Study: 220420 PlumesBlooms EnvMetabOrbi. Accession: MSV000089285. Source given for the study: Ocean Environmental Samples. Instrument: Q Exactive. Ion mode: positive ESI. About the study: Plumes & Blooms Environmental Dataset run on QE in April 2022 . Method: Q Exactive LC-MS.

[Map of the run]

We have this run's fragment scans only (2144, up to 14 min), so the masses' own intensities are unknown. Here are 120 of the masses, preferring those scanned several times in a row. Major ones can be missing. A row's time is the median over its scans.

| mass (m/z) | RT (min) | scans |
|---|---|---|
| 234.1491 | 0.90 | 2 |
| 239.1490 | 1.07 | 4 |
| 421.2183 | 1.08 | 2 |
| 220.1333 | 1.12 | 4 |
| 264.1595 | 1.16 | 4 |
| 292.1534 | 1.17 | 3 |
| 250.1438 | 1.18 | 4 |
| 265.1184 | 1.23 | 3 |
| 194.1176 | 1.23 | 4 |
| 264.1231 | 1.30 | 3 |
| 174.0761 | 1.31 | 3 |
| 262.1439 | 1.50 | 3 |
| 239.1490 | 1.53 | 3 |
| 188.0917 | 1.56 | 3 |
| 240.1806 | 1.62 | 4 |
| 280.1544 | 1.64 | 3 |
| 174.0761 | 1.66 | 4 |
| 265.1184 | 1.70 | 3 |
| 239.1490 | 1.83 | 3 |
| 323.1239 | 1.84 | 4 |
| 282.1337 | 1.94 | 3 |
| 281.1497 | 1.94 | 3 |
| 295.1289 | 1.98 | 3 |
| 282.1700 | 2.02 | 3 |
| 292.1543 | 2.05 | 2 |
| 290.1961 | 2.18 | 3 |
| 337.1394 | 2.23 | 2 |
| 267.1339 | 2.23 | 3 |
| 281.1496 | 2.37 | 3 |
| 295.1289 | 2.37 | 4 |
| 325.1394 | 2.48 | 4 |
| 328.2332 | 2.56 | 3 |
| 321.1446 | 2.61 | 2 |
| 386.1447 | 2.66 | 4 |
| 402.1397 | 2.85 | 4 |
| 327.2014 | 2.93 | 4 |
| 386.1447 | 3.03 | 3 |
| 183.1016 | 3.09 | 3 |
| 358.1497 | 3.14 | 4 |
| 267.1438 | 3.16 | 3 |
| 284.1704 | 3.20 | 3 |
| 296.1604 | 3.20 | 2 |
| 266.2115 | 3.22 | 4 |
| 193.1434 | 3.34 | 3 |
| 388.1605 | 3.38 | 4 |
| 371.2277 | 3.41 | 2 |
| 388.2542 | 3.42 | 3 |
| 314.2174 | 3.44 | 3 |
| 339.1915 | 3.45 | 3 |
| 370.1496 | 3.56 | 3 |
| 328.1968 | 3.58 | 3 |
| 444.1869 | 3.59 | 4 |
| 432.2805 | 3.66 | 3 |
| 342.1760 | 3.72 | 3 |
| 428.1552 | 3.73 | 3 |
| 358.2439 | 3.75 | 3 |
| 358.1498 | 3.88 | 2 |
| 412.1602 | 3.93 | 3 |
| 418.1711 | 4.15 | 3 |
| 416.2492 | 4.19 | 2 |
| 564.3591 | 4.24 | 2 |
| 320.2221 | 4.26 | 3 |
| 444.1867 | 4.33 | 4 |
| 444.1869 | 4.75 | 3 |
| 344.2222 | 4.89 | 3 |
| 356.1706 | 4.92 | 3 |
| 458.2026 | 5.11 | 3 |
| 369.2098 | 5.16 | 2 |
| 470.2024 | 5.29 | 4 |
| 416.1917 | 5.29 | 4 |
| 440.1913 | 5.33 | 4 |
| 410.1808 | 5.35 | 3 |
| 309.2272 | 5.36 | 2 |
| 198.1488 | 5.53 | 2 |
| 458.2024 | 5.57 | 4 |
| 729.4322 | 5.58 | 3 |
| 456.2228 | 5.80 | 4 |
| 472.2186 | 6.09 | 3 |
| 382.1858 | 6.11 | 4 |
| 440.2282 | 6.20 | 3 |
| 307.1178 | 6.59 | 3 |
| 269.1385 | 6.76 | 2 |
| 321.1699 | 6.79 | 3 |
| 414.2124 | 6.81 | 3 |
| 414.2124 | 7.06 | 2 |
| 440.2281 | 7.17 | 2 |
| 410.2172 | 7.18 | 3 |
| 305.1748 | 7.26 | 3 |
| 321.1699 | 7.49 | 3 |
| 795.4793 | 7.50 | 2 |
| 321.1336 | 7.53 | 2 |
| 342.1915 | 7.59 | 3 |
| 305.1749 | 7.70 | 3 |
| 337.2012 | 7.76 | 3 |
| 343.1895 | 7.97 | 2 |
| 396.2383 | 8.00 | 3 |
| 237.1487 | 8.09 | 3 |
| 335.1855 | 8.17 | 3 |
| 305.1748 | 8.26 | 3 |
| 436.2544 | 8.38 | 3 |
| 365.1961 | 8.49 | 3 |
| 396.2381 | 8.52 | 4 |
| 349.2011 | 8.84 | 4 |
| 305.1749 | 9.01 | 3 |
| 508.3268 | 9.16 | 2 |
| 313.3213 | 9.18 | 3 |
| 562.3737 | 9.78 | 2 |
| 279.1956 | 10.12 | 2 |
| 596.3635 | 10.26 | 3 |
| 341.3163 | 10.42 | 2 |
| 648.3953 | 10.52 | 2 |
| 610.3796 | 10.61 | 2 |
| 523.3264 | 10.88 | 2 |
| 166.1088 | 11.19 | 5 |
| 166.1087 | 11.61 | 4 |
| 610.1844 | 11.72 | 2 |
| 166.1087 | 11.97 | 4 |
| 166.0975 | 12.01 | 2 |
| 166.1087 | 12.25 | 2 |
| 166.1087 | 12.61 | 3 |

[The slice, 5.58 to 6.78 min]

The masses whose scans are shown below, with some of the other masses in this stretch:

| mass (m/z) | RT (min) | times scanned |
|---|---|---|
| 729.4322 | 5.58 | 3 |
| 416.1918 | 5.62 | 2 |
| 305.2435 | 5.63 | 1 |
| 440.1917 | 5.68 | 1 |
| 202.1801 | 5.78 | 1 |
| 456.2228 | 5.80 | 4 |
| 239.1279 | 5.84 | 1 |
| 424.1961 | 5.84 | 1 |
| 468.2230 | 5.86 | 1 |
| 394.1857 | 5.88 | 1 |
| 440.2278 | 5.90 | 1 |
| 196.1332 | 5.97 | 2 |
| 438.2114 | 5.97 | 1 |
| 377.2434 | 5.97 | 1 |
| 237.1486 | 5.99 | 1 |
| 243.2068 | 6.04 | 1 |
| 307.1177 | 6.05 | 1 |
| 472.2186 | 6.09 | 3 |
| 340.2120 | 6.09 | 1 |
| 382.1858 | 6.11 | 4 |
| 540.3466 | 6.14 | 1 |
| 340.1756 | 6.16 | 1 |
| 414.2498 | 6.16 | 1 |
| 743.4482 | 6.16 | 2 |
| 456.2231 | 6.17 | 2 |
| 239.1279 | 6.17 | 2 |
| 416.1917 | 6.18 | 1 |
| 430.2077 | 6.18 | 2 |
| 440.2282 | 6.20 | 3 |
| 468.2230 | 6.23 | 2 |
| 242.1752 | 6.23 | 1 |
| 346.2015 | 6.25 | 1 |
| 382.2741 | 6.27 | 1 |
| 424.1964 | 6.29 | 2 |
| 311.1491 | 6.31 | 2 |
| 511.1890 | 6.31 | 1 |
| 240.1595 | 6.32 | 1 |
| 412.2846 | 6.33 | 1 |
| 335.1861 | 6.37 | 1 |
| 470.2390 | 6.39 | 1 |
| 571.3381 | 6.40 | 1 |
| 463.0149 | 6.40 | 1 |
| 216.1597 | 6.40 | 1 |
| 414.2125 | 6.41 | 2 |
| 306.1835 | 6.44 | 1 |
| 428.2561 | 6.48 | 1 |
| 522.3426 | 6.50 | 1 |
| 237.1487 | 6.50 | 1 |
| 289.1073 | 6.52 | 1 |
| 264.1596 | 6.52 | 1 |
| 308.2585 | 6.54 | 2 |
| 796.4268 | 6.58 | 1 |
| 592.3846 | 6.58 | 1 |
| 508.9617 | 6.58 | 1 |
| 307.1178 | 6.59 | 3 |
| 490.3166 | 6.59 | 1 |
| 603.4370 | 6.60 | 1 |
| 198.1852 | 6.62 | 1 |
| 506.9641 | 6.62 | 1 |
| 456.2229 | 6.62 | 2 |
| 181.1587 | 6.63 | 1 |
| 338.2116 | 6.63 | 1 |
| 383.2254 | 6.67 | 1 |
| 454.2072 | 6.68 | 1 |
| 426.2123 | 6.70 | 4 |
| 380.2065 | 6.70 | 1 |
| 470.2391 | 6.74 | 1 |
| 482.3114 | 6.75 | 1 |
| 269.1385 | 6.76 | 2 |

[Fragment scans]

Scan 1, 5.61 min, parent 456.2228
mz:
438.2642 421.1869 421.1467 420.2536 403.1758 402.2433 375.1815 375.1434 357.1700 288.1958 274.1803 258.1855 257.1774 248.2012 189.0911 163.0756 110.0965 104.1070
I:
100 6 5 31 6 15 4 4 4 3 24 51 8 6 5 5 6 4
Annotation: The ion is C22H34NO9+. This scan alone may not settle the call. Much of the strong signal is not assigned to this ion.

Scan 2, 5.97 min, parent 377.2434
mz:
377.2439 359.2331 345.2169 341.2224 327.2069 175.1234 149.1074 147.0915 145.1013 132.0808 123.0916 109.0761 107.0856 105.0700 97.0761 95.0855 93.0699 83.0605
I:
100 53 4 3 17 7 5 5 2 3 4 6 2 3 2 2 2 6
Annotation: Likely formula C21H32N2O4 ([M+H]+, ion C21H33N2O4+).
Peak formulas, by exact mass:
- 83.0605: C4H7N2+
- 93.0699: C7H9+
- 95.0855: C7H11+
- 105.0700: C8H9+
- 107.0856: C8H11+
- 109.0761: C6H9N2+
- 123.0916: C7H11N2+
- 132.0808: C9H10N+
- 145.1013: C11H13+
- 147.0915: C9H11N2+
- 149.1074: C9H13N2+
- 175.1234: C11H15N2+
- 327.2069: C20H27N2O2+
- 341.2224: C21H29N2O2+ loss of 2 H2O
- 345.2169: C20H29N2O3+ loss of CH4O
- 359.2331: C21H31N2O3+ loss of H2O
- 377.2439: precursor

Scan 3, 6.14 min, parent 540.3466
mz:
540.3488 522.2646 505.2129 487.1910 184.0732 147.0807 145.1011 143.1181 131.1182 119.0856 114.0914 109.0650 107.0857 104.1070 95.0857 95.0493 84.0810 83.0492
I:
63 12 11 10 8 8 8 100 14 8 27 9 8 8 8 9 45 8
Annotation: Low-mass fragments fit 145.1011 C11H13+, 143.1181 C7H15N2O+, 131.1182 C6H15N2O+, 119.0856 C9H11+, 114.0914 C6H12NO+, 109.0650 C7H9O+, 107.0857 C8H11+, 104.1070 C5H14NO+, 95.0857 C7H11+, 95.0493 C6H7O+, 84.0810 C5H10N+, 83.0492 C5H7O+. Often a marker: 84.0810 (lysine or pipecolate immonium); isomers are possible. Ranked ion formulas (unconfirmed): C28H50N3O5S+, score 0.31.

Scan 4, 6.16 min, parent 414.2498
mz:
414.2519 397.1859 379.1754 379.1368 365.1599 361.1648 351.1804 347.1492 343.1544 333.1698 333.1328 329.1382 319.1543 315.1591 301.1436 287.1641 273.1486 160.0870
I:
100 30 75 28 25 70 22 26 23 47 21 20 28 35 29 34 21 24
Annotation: Low-mass fragments fit 160.0870 C9H10N3+.

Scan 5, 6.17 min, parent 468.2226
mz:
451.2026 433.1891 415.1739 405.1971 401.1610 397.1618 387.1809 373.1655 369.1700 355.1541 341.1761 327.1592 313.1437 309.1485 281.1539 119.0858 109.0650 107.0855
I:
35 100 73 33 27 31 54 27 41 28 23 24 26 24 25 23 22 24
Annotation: Likely formula C23H30O9 ([M+NH4]+, ion C23H34NO9+).
Peak formulas, by exact mass:
- 107.0855: C8H11+
- 109.0650: C7H9O+
- 119.0858: C9H11+
- 309.1485: C20H21O3+
- 327.1592: C20H23O4+
- 355.1541: C21H23O5+
- 369.1700: C22H25O5+
- 373.1655: C21H25O6+
- 387.1809: C22H27O6+

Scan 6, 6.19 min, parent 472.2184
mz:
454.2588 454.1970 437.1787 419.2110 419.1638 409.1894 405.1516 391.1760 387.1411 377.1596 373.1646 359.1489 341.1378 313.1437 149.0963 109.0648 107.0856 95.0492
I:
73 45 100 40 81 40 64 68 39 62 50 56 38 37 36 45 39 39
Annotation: Likely formula C22H30O10 ([M+NH4]+, ion C22H34NO10+).
Peak formulas, by exact mass:
- 95.0492: C6H7O+
- 107.0856: C8H11+
- 109.0648: C7H9O+
- 149.0963: C10H13O+
- 313.1437: C19H21O4+
- 341.1378: C20H21O5+
- 359.1489: C20H23O6+
- 373.1646: C21H25O6+
- 377.1596: C20H25O7+
- 391.1760: C21H27O7+

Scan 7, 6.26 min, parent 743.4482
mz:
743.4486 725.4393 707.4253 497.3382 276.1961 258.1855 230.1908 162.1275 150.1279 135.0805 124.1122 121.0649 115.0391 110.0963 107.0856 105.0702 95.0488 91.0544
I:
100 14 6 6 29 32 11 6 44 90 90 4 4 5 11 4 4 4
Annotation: Neutral losses: H2O to 725.4393. Ranked ion formulas (unconfirmed): C41H63N2O10+, score 0.59. Top candidate: [M+H]+ of C41H62N2O10. If C41H63N2O10+: peaks explained: 725.4393 C41H61N2O9+, 707.4253 C41H59N2O8+, 497.3382 C30H45N2O4+, 276.1961 C17H26NO2+, 258.1855 C17H24NO+, 230.1908 C16H24N+, 162.1275 C11H16N+, 150.1279 C10H16N+, 135.0805 C9H11O+, 124.1122 C8H14N+, 121.0649 C8H9O+, 115.0391 C5H7O3+, 110.0963 C7H12N+, 107.0856 C8H11+, 105.0702 C8H9+, 95.0488 C6H7O+, 91.0544 C7H7+.

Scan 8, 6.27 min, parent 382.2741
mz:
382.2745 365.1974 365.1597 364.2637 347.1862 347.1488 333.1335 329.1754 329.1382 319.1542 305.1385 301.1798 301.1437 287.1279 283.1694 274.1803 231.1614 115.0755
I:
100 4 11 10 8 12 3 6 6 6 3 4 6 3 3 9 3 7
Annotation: Neutral losses: H2O to 364.2637. Low-mass fragments fit 115.0755 C6H11O2+.

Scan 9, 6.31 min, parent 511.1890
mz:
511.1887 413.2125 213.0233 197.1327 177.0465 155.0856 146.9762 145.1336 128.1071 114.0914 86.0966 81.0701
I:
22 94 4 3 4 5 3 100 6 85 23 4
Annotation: Neutral losses: H3PO4 to 413.2125. Low-mass fragments fit 145.1336 C7H17N2O+, 128.1071 C7H14NO+, 114.0914 C6H12NO+, 86.0966 C5H12N+. Often a marker: 86.0966 (leucine or isoleucine immonium); isomers are possible.

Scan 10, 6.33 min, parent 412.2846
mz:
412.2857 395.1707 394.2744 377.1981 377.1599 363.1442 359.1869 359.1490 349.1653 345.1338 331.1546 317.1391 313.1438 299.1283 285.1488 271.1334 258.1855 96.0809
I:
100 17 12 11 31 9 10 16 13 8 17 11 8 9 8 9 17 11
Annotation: Best ion formula, uncertain: C26H38NO3+.

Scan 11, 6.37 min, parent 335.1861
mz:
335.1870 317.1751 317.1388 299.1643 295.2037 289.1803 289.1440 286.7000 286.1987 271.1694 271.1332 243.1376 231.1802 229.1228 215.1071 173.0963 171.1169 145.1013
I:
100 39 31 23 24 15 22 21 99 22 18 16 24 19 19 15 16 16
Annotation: Best ion formula, uncertain: C19H27O5+.
Peak formulas, by exact mass:
- 145.1013: C11H13+
- 171.1169: C13H15+
- 173.0963: C12H13O+
- 215.1071: C14H15O2+
- 229.1228: C15H17O2+
- 243.1376: C16H19O2+ loss of C3H8O3
- 271.1332: C17H19O3+
- 271.1694: C18H23O2+ loss of CH2O2 + H2O
- 289.1440: C17H21O4+ loss of C2H6O
- 289.1803: C18H25O3+ loss of CH2O2
- 299.1643: C19H23O3+ loss of 2 H2O
- 317.1751: C19H25O4+ loss of H2O
- 335.1870: precursor

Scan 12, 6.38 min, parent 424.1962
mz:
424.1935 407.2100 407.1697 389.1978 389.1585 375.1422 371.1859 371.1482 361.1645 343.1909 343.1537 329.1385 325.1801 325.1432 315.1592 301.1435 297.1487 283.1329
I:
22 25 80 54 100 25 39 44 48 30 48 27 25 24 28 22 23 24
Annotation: Likely formula C21H26O8 ([M+NH4]+, ion C21H30NO8+).
Peak formulas, by exact mass:
- 283.1329: C18H19O3+
- 297.1487: C19H21O3+
- 301.1435: C18H21O4+
- 315.1592: C19H23O4+
- 325.1432: C20H21O4+
- 329.1385: C19H21O5+
- 343.1537: C20H23O5+
- 361.1645: C20H25O6+ loss of CH5NO2
- 371.1482: C21H23O6+ loss of 2 H2O + NH3
- 407.1697: C21H27O8+ loss of NH3
- 424.1935: precursor

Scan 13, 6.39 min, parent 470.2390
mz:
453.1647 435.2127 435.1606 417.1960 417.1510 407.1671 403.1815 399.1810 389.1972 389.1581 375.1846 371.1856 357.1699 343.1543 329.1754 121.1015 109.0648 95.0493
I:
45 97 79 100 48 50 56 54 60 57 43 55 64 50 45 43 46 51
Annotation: The ion is C23H36NO9+. This ion alone may not settle the call.
Peak formulas, by exact mass:
- 95.0493: C6H7O+
- 109.0648: C7H9O+
- 121.1015: C9H13+
- 329.1754: C20H25O4+
- 343.1543: C20H23O5+
- 357.1699: C21H25O5+
- 371.1856: C22H27O5+
- 389.1972: C22H29O6+
- 399.1810: C23H27O6+

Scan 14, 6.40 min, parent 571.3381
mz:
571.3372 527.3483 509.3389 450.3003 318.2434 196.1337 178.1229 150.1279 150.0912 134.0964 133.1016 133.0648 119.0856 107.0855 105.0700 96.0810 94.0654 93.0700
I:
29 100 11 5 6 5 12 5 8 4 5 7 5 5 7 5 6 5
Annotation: Likely formula C32H46N2O7 ([M+H]+, ion C32H47N2O7+).
Peak formulas, by exact mass:
- 93.0700: C7H9+
- 94.0654: C6H8N+
- 96.0810: C6H10N+
- 105.0700: C8H9+
- 107.0855: C8H11+
- 119.0856: C9H11+
- 133.0648: C9H9O+
- 133.1016: C10H13+
- 134.0964: C9H12N+
- 150.0912: C9H12NO+
- 150.1279: C10H16N+
- 178.1229: C11H16NO+
- 196.1337: C11H18NO2+
- 318.2434: C20H32NO2+
- 450.3003: C29H40NO3+
- 509.3389: C31H45N2O4+ loss of CH2O3
- 527.3483: C31H47N2O5+ loss of CO2
- 571.3372: precursor

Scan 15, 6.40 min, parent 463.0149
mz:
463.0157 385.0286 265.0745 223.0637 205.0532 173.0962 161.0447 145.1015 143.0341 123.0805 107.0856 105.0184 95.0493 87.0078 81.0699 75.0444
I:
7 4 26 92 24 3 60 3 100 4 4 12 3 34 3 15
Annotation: Ranked ion formulas (unconfirmed): C11H17N2O14P2+, score 0.68. Top candidate: [M+H]+ of C11H16N2O14P2. If C11H17N2O14P2+: peaks explained: 161.0447 C6H9O5+, 143.0341 C6H7O4+, 105.0184 C3H5O4+, 87.0078 C3H3O3+, 75.0444 C3H7O2+.

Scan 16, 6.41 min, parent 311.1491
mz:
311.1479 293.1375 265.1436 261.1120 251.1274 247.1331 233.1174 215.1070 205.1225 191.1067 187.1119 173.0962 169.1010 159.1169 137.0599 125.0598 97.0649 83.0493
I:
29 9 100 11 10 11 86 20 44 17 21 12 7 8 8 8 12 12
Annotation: Level 3: related to the [M+H]+ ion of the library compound, COC(=O)C1=CC(O)C23OOC1CC2(C)CCC3C(C)C, with +O -H2 (+13.9793 Da). Ion C16H23O6+, neutral C16H22O6. The scaffold is a hypothesis.
Peak formulas, by exact mass:
- 83.0493: C5H7O+
- 97.0649: C6H9O+
- 137.0599: C8H9O2+
- 159.1169: C12H15+
- 173.0962: C12H13O+
- 187.1119: C13H15O+
- 191.1067: C12H15O2+
- 205.1225: C13H17O2+
- 215.1070: C14H15O2+
- 233.1174: C14H17O3+ loss of C2H6O3
- 247.1331: C15H19O3+ loss of CH2O2 + H2O
- 261.1120: C15H17O4+
- 265.1436: C15H21O4+ loss of CH2O2
- 311.1479: precursor

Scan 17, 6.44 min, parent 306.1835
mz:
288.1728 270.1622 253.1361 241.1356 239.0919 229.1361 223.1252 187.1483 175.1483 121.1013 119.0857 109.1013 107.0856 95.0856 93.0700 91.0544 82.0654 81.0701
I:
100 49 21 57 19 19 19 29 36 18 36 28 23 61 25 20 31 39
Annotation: Neutral losses: H2O to 288.1728, 2 H2O to 270.1622. Low-mass fragments fit 121.1013 C9H13+, 119.0857 C9H11+, 109.1013 C8H13+, 107.0856 C8H11+, 95.0856 C7H11+, 93.0700 C7H9+, 91.0544 C7H7+, 82.0654 C5H8N+, 81.0701 C6H9+. Often a marker: 91.0544 (benzyl or tropylium); isomers are possible.

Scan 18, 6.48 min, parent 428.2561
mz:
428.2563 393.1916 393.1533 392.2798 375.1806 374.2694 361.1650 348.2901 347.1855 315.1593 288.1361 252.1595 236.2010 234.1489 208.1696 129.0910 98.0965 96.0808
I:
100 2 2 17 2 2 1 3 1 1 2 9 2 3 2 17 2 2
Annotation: Neutral losses: HCl to 392.2798, HPO3 to 348.2901. Low-mass fragments fit 129.0910 C7H13O2+, 98.0965 C6H12N+, 96.0808 C6H10N+. Ranked ion formulas (unconfirmed): C22H39NO5P+, score 0.16.

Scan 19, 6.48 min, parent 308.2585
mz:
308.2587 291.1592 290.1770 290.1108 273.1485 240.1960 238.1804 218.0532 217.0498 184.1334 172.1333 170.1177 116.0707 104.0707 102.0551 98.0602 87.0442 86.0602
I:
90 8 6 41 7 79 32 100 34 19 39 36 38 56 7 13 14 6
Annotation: The ion is C19H34NO2+. This scan alone may not settle the call.
Peak formulas, by exact mass:
- 86.0602: C4H8NO+
- 87.0442: C4H7O2+
- 98.0602: C5H8NO+
- 102.0551: C4H8NO2+
- 104.0707: C4H10NO2+
- 116.0707: C5H10NO2+
- 170.1177: C9H16NO2+
- 172.1333: C9H18NO2+
- 184.1334: C10H18NO2+
- 238.1804: C14H24NO2+ loss of C5H10
- 240.1960: C14H26NO2+ loss of C5H8
- 308.2587: precursor

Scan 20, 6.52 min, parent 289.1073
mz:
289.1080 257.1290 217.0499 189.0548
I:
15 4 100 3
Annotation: The ion is C16H17O5+.
Peak formulas, by exact mass:
- 217.0499: C12H9O4+ loss of C4H8O
- 289.1080: precursor

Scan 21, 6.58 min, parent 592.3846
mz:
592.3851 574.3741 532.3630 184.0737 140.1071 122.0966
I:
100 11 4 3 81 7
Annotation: Best ion formula, uncertain: C33H54NO8+. This scan alone may not settle the call.
Peak formulas, by exact mass:
- 122.0966: C8H12N+
- 140.1071: C8H14NO+
- 532.3630: C31H50NO6+ loss of C2H4O2
- 574.3741: C33H52NO7+ loss of H2O
- 592.3851: precursor

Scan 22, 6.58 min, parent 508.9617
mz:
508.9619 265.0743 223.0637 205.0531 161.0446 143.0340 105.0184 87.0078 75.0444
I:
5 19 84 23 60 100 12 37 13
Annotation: Low-mass fragments fit 161.0446 C6H9O5+, 143.0340 C6H7O4+, 105.0184 C3H5O4+, 87.0078 C3H3O3+, 75.0444 C3H7O2+.

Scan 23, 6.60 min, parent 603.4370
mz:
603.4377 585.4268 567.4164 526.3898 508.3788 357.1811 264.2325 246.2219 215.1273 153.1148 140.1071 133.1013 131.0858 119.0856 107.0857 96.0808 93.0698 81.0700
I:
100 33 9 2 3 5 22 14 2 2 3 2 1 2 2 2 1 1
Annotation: The ion is C35H59N2O6+.
Peak formulas, by exact mass:
- 93.0698: C7H9+
- 96.0808: C6H10N+
- 107.0857: C8H11+
- 119.0856: C9H11+
- 131.0858: C10H11+
- 133.1013: C10H13+
- 140.1071: C8H14NO+
- 215.1273: C11H19O4+
- 246.2219: C17H28N+
- 264.2325: C17H30NO+
- 508.3788: C33H50NO3+
- 526.3898: C33H52NO4+ loss of C2H7NO2
- 567.4164: C35H55N2O4+ loss of 2 H2O
- 585.4268: C35H57N2O5+ loss of H2O
- 603.4377: precursor

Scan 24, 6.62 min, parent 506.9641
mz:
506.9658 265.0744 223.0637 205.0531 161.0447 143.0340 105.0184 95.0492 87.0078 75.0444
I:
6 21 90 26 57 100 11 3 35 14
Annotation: Low-mass fragments fit 161.0447 C6H9O5+, 143.0340 C6H7O4+, 105.0184 C3H5O4+, 87.0078 C3H3O3+, 75.0444 C3H7O2+.

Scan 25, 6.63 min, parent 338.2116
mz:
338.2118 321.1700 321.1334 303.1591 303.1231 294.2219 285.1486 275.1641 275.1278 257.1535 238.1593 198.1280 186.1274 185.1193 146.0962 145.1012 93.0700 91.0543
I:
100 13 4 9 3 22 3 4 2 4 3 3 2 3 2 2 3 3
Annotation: Likely formula C22H27NO2 ([M+H]+, ion C22H28NO2+).
Peak formulas, by exact mass:
- 91.0543: C7H7+
- 93.0700: C7H9+
- 145.1012: C11H13+
- 146.0962: C10H12N+
- 185.1193: C13H15N+•
- 186.1274: C13H16N+
- 198.1280: C14H16N+
- 238.1593: C17H20N+
- 257.1535: C17H21O2+ loss of C5H7N
- 294.2219: C21H28N+ loss of CO2
- 338.2118: precursor

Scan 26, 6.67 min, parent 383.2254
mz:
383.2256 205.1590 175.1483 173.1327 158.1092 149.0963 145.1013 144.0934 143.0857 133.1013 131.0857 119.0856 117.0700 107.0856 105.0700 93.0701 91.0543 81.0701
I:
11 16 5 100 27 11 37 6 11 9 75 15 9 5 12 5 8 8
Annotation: Best ion formula, uncertain: C20H32NO6+. What was isolated is the M+1 isotope of that ion.

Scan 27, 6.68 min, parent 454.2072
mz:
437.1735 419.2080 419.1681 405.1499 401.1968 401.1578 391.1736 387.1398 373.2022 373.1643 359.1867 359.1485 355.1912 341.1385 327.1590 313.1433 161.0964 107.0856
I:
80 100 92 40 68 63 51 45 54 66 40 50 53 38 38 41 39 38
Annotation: The ion is C22H32NO9+.
Peak formulas, by exact mass:
- 107.0856: C8H11+
- 161.0964: C11H13O+
- 313.1433: C19H21O4+
- 327.1590: C20H23O4+
- 341.1385: C20H21O5+
- 359.1485: C20H23O6+
- 373.1643: C21H25O6+

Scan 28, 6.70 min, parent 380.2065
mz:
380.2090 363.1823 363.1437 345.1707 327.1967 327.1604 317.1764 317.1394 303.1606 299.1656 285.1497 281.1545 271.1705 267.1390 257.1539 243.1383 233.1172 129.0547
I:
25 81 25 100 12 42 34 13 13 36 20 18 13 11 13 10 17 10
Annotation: Likely formula C20H26O6 ([M+NH4]+, ion C20H30NO6+).

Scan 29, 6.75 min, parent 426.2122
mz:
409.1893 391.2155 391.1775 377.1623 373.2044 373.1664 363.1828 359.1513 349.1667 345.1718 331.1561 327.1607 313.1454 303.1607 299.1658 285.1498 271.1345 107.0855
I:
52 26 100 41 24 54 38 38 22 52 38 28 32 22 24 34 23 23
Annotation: The ion is C21H32NO8+. This scan alone may not settle the call.

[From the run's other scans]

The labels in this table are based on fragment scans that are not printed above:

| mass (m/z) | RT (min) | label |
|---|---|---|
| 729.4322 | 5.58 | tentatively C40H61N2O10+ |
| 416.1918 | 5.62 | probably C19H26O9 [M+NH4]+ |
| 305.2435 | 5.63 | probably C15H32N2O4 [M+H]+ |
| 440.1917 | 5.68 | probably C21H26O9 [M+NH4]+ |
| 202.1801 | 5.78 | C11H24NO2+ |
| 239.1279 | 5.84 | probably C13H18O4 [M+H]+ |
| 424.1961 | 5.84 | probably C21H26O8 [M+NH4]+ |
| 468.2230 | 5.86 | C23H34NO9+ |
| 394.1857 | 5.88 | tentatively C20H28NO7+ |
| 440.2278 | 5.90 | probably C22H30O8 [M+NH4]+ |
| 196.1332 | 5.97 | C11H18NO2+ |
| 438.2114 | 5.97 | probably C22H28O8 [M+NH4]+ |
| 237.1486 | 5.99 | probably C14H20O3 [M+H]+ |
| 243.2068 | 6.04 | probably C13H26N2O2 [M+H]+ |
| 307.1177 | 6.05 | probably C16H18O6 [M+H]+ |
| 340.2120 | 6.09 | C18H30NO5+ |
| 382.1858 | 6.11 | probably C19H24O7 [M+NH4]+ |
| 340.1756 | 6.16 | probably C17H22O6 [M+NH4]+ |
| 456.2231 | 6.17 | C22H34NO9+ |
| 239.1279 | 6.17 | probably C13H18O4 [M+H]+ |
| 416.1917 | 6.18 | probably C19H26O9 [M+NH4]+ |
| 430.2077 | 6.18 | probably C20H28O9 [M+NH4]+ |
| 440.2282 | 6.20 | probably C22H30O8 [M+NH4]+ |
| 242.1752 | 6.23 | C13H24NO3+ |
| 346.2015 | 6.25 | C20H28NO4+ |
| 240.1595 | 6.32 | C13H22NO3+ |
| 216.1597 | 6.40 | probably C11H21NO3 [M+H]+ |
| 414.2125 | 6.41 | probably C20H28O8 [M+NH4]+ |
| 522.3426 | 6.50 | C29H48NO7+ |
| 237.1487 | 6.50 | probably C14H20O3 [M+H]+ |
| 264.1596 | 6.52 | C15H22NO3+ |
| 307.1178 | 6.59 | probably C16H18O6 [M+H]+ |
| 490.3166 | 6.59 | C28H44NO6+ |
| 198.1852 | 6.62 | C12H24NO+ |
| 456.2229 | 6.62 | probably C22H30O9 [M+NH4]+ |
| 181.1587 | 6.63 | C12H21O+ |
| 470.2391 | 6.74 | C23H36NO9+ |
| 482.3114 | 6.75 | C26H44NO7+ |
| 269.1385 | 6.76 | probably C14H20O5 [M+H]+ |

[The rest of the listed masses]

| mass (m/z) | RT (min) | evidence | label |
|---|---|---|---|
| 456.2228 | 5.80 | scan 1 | probably C22H34NO9+ (the spectrum may be mixed) |
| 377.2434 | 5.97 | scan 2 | probably C21H32N2O4 [M+H]+ |
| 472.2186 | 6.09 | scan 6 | probably C22H30O10 [M+NH4]+ |
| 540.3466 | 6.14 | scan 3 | unknown |
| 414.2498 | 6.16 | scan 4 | unknown |
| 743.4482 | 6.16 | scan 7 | unknown |
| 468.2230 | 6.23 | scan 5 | probably C23H30O9 [M+NH4]+ |
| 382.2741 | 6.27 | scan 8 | unknown |
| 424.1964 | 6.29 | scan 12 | probably C21H26O8 [M+NH4]+ |
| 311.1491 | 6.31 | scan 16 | probably C16H22O6 [M+H]+ |
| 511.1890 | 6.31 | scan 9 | unknown |
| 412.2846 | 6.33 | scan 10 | tentatively C26H38NO3+ |
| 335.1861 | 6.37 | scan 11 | tentatively C19H27O5+ |
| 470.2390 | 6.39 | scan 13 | probably C23H36NO9+ |
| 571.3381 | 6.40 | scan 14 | probably C32H46N2O7 [M+H]+ |
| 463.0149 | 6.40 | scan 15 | unknown |
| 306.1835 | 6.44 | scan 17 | unknown |
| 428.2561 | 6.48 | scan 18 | unknown |
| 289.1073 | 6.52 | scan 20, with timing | probably [M+H-H2O]+ of the molecule that gives 307.1178 (C16H18O6) |
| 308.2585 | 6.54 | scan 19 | probably C19H34NO2+ |
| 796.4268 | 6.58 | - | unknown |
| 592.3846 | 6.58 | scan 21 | tentatively C33H54NO8+ |
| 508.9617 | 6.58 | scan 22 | unknown |
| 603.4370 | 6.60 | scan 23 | C35H59N2O6+ |
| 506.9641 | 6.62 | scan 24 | unknown |
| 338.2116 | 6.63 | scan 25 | probably C22H27NO2 [M+H]+ |
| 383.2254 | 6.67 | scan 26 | perhaps an isotope peak of C20H32NO6+ |
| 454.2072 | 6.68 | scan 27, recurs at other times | C22H32NO9+ (perhaps background, or a peak's tail) |
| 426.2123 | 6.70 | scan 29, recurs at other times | probably C21H32NO8+ (perhaps background, or a peak's tail) |
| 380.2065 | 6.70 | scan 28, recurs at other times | probably C20H26O6 [M+NH4]+ (perhaps background, or a peak's tail) |

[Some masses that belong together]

- At 6.59 min, 2 masses probably come from one molecule, C16H18O6: 307.1178 [M+H]+ and 289.1073 [M+H-H2O]+.